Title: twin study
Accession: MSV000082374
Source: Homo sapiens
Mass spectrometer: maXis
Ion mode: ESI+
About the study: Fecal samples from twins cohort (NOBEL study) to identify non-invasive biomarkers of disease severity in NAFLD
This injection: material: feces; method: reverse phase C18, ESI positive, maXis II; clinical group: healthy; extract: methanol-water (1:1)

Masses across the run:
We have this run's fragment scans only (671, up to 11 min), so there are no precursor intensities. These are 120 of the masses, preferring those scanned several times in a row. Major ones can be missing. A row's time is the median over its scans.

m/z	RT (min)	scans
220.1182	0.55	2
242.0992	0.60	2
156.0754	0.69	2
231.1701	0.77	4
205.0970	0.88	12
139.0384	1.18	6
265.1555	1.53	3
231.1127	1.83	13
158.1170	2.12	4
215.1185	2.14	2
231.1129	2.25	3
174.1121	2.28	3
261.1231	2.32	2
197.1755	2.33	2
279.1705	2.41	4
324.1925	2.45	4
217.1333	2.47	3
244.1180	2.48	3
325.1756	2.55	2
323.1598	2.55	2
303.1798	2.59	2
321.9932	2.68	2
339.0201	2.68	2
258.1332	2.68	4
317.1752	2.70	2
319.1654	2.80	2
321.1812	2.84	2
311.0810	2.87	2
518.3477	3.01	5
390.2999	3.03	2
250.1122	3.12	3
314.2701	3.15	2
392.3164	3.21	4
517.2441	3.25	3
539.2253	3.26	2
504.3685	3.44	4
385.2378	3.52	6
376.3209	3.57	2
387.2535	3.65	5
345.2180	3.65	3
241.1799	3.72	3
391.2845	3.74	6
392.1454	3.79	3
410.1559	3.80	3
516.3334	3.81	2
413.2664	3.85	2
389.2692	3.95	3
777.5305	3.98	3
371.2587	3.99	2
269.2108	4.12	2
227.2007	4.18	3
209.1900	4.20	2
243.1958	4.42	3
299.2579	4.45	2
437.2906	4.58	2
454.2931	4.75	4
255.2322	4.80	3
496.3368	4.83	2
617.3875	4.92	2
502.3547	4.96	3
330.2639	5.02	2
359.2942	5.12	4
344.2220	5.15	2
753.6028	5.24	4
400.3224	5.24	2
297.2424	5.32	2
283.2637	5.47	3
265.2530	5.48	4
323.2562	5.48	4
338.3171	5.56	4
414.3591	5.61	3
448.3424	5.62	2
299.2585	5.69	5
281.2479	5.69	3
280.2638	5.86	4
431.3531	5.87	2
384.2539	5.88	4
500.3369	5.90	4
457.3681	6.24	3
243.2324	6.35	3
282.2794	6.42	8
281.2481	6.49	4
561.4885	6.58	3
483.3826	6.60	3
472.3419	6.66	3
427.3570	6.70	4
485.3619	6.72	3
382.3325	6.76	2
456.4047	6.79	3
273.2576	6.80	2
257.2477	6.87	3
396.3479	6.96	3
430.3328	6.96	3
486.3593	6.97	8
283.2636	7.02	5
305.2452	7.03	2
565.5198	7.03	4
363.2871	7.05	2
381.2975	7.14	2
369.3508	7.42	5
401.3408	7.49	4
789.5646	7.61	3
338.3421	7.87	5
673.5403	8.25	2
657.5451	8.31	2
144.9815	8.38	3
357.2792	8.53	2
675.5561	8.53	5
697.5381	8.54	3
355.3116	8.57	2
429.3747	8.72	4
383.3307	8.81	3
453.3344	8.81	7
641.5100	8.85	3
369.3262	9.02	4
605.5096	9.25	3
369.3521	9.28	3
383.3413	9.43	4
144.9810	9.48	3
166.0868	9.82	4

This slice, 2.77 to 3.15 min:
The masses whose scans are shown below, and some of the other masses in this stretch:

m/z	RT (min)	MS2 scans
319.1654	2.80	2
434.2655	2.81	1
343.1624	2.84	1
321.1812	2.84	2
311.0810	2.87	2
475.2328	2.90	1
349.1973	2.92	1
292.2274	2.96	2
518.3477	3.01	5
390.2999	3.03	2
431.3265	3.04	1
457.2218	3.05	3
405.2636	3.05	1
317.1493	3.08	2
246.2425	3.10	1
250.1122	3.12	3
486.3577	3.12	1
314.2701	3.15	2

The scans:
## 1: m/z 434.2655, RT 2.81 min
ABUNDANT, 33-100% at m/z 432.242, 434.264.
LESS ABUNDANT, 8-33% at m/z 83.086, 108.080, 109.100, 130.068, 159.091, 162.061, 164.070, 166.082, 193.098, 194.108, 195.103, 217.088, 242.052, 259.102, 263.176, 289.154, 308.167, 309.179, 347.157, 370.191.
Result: Tentative composition C23H36N3O5+. This scan alone may not settle the call.

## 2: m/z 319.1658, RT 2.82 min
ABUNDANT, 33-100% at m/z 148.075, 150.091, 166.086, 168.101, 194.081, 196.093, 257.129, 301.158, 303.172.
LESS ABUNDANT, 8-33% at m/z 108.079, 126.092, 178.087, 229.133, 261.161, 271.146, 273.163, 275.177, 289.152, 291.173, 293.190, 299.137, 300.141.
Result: Likely formula C17H22N2O4 ([M+H]+, ion C17H23N2O4+). This scan alone may not settle the call.
Assigned peaks:
  148.075 C9H10NO+
  150.091 C9H12NO+
  166.086 C9H12NO2+
  168.101 C9H14NO2+
  178.087 C10H12NO2+
  194.081 C10H12NO3+
  229.133 C14H17N2O+
  257.129 C15H17N2O2+

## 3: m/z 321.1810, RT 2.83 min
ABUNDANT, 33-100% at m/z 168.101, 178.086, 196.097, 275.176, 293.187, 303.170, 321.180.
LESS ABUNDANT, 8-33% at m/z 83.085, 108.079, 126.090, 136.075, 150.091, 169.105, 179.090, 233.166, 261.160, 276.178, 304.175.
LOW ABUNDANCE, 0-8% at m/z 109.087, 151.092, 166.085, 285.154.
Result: Likely formula C17H24N2O4 ([M+H]+, ion C17H25N2O4+).
Assigned peaks:
  83.085 C6H11+
  126.090 C7H12NO+
  136.075 C8H10NO+
  150.091 C9H12NO+
  166.085 C9H12NO2+
  168.101 C9H14NO2+
  178.086 C10H12NO2+
  196.097 C10H14NO3+
  303.170 C17H23N2O3+
  321.180 C17H25N2O4+ precursor

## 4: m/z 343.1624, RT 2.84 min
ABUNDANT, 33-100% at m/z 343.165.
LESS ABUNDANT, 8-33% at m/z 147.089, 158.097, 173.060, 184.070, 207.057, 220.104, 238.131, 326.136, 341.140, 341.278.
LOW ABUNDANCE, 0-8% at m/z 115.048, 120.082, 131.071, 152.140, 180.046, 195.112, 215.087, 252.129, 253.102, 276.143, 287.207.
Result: Appears at about the same time as scan 3, and together they fit one molecule, C17H24N2O4, as [M+H]+ there and [M+Na]+ here. Going by this scan only: Neutral losses: NH3 to 326.136. Fragments with one fitting formula: 131.071 C6H11O3+.

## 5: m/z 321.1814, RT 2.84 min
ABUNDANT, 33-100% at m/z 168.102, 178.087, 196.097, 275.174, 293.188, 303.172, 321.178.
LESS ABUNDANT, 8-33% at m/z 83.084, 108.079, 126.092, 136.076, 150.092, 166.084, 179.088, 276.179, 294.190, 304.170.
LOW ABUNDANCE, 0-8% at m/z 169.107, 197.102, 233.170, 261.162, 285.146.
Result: Neutral losses: CH2O2 to 275.174. Fragments with one fitting formula: 168.102 C9H14NO2+, 136.076 C8H10NO+, 126.092 C7H12NO+.

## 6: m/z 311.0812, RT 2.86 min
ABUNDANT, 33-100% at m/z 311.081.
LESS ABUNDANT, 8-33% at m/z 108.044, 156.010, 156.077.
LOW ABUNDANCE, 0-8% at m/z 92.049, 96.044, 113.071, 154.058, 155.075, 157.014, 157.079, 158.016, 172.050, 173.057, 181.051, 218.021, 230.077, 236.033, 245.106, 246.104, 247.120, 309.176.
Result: C12H14N4O4S, seen as [M+H]+. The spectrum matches Sulfadimethoxine, COc1cc(NS(=O)(=O)c2ccc(N)cc2)nc(OC)n1 (MSI level 2). Alternative with the same formula: Sulfadoxine (COc1ncnc(NS(=O)(=O)c2ccc(N)cc2)c1OC). Compound class: Benzenoids / Benzene and substituted derivatives.
Assigned peaks:
  92.049 C6H6N+
  108.044 C6H6NO+
  156.010 C6H6NO2S+
  156.077 C6H10N3O2+
  311.081 C12H15N4O4S+ precursor

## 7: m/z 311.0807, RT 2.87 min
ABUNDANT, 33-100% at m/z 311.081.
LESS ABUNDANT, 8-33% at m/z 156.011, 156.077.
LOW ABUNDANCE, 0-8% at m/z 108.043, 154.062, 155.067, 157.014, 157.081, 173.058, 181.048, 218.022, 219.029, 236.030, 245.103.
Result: [M+H]+, C12H14N4O4S, COc1cc(NS(=O)(=O)c2ccc(N)cc2)nc(OC)n1, Sulfadimethoxine [level 2]. Class: Benzenoids > Benzene and substituted derivatives.
Assigned peaks:
  156.011 C6H6NO2S+ from *S(=O)(=O)c1ccc(N)cc1
  156.077 C6H10N3O2+ from *Nc1cc(OC)nc(OC)n1
  218.022 C6H8N3O4S+ from *S(=O)(=O)Nc1cc(OC)nc(OC)n1
  245.103 C12H13N4O2+
  311.081 C12H15N4O4S+ precursor

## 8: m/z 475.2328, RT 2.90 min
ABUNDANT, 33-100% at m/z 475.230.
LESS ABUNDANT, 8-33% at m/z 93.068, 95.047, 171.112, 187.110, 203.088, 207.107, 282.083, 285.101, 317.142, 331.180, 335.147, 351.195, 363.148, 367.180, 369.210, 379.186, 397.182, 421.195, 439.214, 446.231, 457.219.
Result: Composition C26H35O8+; not identified further. This scan alone may not settle the call. Much of the strong signal is not assigned to this ion.

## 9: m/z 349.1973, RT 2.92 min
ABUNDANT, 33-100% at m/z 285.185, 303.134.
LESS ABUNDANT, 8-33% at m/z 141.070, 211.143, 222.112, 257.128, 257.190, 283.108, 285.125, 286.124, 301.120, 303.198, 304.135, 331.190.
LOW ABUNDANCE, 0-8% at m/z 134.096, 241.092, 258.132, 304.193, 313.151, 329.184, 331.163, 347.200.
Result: Fragments with one fitting formula: 141.070 C11H9+, 134.096 C9H12N+.

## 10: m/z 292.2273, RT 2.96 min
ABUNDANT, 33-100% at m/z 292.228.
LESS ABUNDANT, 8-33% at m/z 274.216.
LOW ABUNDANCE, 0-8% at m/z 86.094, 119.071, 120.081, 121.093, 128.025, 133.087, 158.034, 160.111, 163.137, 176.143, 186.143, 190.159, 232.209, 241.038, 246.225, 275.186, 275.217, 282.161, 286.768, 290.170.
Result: Likely formula C18H29NO2 ([M+H]+, ion C18H30NO2+).
Assigned peaks:
  120.081 C8H10N+
  160.111 C11H14N+
  176.143 C12H18N+
  190.159 C13H20N+
  274.216 C18H28NO+
  292.228 C18H30NO2+ precursor

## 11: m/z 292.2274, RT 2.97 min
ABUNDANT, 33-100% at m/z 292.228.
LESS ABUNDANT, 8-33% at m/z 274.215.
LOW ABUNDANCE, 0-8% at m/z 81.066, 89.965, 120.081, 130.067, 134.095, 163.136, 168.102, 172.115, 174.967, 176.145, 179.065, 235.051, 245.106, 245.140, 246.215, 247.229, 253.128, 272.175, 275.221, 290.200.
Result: Likely formula C18H29NO2 ([M+H]+, ion C18H30NO2+).

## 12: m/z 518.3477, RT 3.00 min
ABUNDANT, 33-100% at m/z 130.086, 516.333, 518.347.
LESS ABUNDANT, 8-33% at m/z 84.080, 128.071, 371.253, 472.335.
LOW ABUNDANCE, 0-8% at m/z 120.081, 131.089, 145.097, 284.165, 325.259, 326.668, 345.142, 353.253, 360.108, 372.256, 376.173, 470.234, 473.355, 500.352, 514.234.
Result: Composition C30H48NO6+; not identified further.
Assigned peaks:
  84.080 C5H10N+
  120.081 C8H10N+
  128.071 C6H10NO2+
  130.086 C6H12NO2+
  518.347 C30H48NO6+ precursor

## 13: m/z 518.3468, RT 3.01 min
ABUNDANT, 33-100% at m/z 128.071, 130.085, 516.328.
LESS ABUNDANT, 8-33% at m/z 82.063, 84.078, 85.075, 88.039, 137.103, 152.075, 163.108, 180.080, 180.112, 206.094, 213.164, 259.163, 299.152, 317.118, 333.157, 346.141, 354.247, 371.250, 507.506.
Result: Tentative composition C30H48NO6+. This scan alone may not settle the call.

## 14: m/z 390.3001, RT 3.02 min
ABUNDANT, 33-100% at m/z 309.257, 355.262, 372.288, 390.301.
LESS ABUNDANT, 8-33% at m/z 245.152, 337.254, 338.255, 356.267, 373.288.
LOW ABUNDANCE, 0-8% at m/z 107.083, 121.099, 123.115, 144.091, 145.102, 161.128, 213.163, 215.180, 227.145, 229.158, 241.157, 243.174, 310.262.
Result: Composition C24H40NO3+; not identified further. This scan alone may not settle the call.
Assigned peaks:
  213.163 C16H21+
  215.180 C16H23+
  229.158 C16H21O+
  243.174 C17H23O+
  309.257 C23H33+
  355.262 C24H35O2+
  372.288 C24H38NO2+
  390.301 C24H40NO3+ precursor
Structure candidates for C24H39NO3 [M+H]+, most likely first:
  CC(CCC(N)=O)C1CCC2C3C(=O)CC4CC(O)CCC4(C)C3CCC12C: 0.13
  CC(CCC(=O)O)C1C(N)CC2C3CCC4CCCCC4(C)C3CC(=O)C21C: 0.07
  CC(CCC(=O)O)C1CCC2C3CCC4CCCC(N)C4(C)C3CC(=O)C12C: 0.07
  CC(CCC(=O)O)C1CCC2C3CCC4CCCCC4(C)C3C(N)C(=O)C12C: 0.05
  CC(CCC(N)=O)C1CCC2C3CCC4CC(O)CCC4(C)C3CC(=O)C12C (in silico): 0.03
  none of these: 0.65

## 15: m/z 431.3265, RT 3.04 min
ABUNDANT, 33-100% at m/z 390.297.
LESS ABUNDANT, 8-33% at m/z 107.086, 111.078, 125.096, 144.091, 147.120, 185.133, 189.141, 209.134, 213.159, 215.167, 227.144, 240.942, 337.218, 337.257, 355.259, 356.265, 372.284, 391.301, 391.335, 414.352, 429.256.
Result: Tentative composition C26H43N2O3+.

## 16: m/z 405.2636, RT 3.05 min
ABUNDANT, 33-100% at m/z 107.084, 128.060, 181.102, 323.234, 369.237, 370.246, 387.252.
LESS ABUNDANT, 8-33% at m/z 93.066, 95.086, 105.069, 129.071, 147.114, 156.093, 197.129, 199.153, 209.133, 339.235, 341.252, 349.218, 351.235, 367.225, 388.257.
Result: Likely formula C24H36O5 ([M+H]+, ion C24H37O5+).

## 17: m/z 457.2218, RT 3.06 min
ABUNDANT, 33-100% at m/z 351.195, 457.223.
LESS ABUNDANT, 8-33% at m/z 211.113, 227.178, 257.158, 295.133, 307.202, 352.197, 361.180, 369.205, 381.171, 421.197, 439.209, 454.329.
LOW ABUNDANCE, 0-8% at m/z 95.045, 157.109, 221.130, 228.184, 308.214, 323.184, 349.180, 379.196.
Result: Likely formula C26H32O7 ([M+H]+, ion C26H33O7+).

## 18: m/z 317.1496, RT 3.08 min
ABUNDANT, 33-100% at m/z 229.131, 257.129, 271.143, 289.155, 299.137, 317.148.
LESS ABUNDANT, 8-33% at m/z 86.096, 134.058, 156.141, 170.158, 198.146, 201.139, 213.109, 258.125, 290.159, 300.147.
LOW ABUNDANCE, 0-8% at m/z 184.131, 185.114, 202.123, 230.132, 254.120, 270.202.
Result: Likely formula C17H20N2O4 ([M+H]+, ion C17H21N2O4+).
Assigned peaks:
  86.096 C5H12N+
  257.129 C15H17N2O2+
  271.143 C16H19N2O2+
  289.155 C16H21N2O3+
  300.147 C17H20N2O3+•
  317.148 C17H21N2O4+ precursor

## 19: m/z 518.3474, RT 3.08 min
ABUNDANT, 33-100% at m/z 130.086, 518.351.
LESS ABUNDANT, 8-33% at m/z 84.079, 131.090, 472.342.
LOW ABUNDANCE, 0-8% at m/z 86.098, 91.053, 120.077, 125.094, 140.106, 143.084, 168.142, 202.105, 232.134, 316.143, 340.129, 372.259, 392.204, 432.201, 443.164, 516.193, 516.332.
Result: Neutral losses: CH2O2 to 472.342. Fragments with one fitting formula: 130.086 C6H12NO2+.

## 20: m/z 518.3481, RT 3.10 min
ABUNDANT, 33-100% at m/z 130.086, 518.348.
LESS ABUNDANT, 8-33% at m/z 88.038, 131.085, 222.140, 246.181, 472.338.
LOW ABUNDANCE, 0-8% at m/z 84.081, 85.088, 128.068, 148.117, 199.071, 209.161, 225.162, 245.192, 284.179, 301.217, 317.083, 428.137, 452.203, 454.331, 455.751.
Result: Tentative composition C30H48NO6+.
Assigned peaks:
  84.081 C5H10N+
  88.038 C3H6NO2+
  130.086 C6H12NO2+
  131.085 C10H11+
  454.331 C29H44NO3+
  518.348 C30H48NO6+ precursor

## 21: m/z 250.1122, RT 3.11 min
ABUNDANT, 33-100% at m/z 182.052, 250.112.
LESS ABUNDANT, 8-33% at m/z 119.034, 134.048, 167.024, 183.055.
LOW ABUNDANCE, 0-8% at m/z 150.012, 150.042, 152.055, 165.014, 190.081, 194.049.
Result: Tentative composition C11H16N5S+. This scan alone may not settle the call.

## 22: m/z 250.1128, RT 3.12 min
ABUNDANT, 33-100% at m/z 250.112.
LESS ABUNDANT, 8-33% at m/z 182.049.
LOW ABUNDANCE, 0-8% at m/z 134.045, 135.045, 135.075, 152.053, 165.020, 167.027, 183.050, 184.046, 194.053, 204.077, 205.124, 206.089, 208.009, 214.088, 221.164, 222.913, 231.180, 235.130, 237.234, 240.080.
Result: Likely formula C11H15N5S ([M+H]+, ion C11H16N5S+). This scan alone may not settle the call.
Assigned peaks:
  134.045 C5H4N5+
  182.049 C6H8N5S+
  250.112 C11H16N5S+ precursor
Structure candidates for C11H15N5S [M+H]+, most likely first:
  N-(3-methylbut-2-enyl)-2-methylsulfanyl-7H-purin-6-amine, CSc1nc(NCC=C(C)C)c2[nH]cnc2n1: 0.49
  none of these: 0.51

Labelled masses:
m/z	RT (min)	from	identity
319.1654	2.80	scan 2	probably C17H22N2O4 [M+H]+
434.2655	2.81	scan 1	tentatively C23H36N3O5+
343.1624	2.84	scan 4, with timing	probably [M+Na]+ of the molecule that gives 321.1812 (C17H24N2O4)
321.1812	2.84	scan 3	probably C17H24N2O4 [M+H]+
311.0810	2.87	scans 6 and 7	putatively Sulfadimethoxine or an isomer, C12H14N4O4S [M+H]+, often an added standard
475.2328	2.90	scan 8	probably C26H35O8+ (the spectrum may be mixed)
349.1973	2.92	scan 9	unknown
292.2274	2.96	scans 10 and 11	probably C18H29NO2 [M+H]+
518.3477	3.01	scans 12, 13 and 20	C30H48NO6+
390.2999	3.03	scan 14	probably C24H40NO3+
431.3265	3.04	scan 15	tentatively C26H43N2O3+
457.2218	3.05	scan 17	probably C26H32O7 [M+H]+
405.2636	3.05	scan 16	probably C24H36O5 [M+H]+
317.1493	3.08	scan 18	probably C17H20N2O4 [M+H]+
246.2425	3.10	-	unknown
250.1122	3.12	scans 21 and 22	probably C11H15N5S [M+H]+
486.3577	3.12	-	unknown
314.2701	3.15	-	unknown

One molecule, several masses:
- At 2.84 min, 2 masses probably come from one molecule, C17H24N2O4: 321.1812 [M+H]+ and 343.1624 [M+Na]+.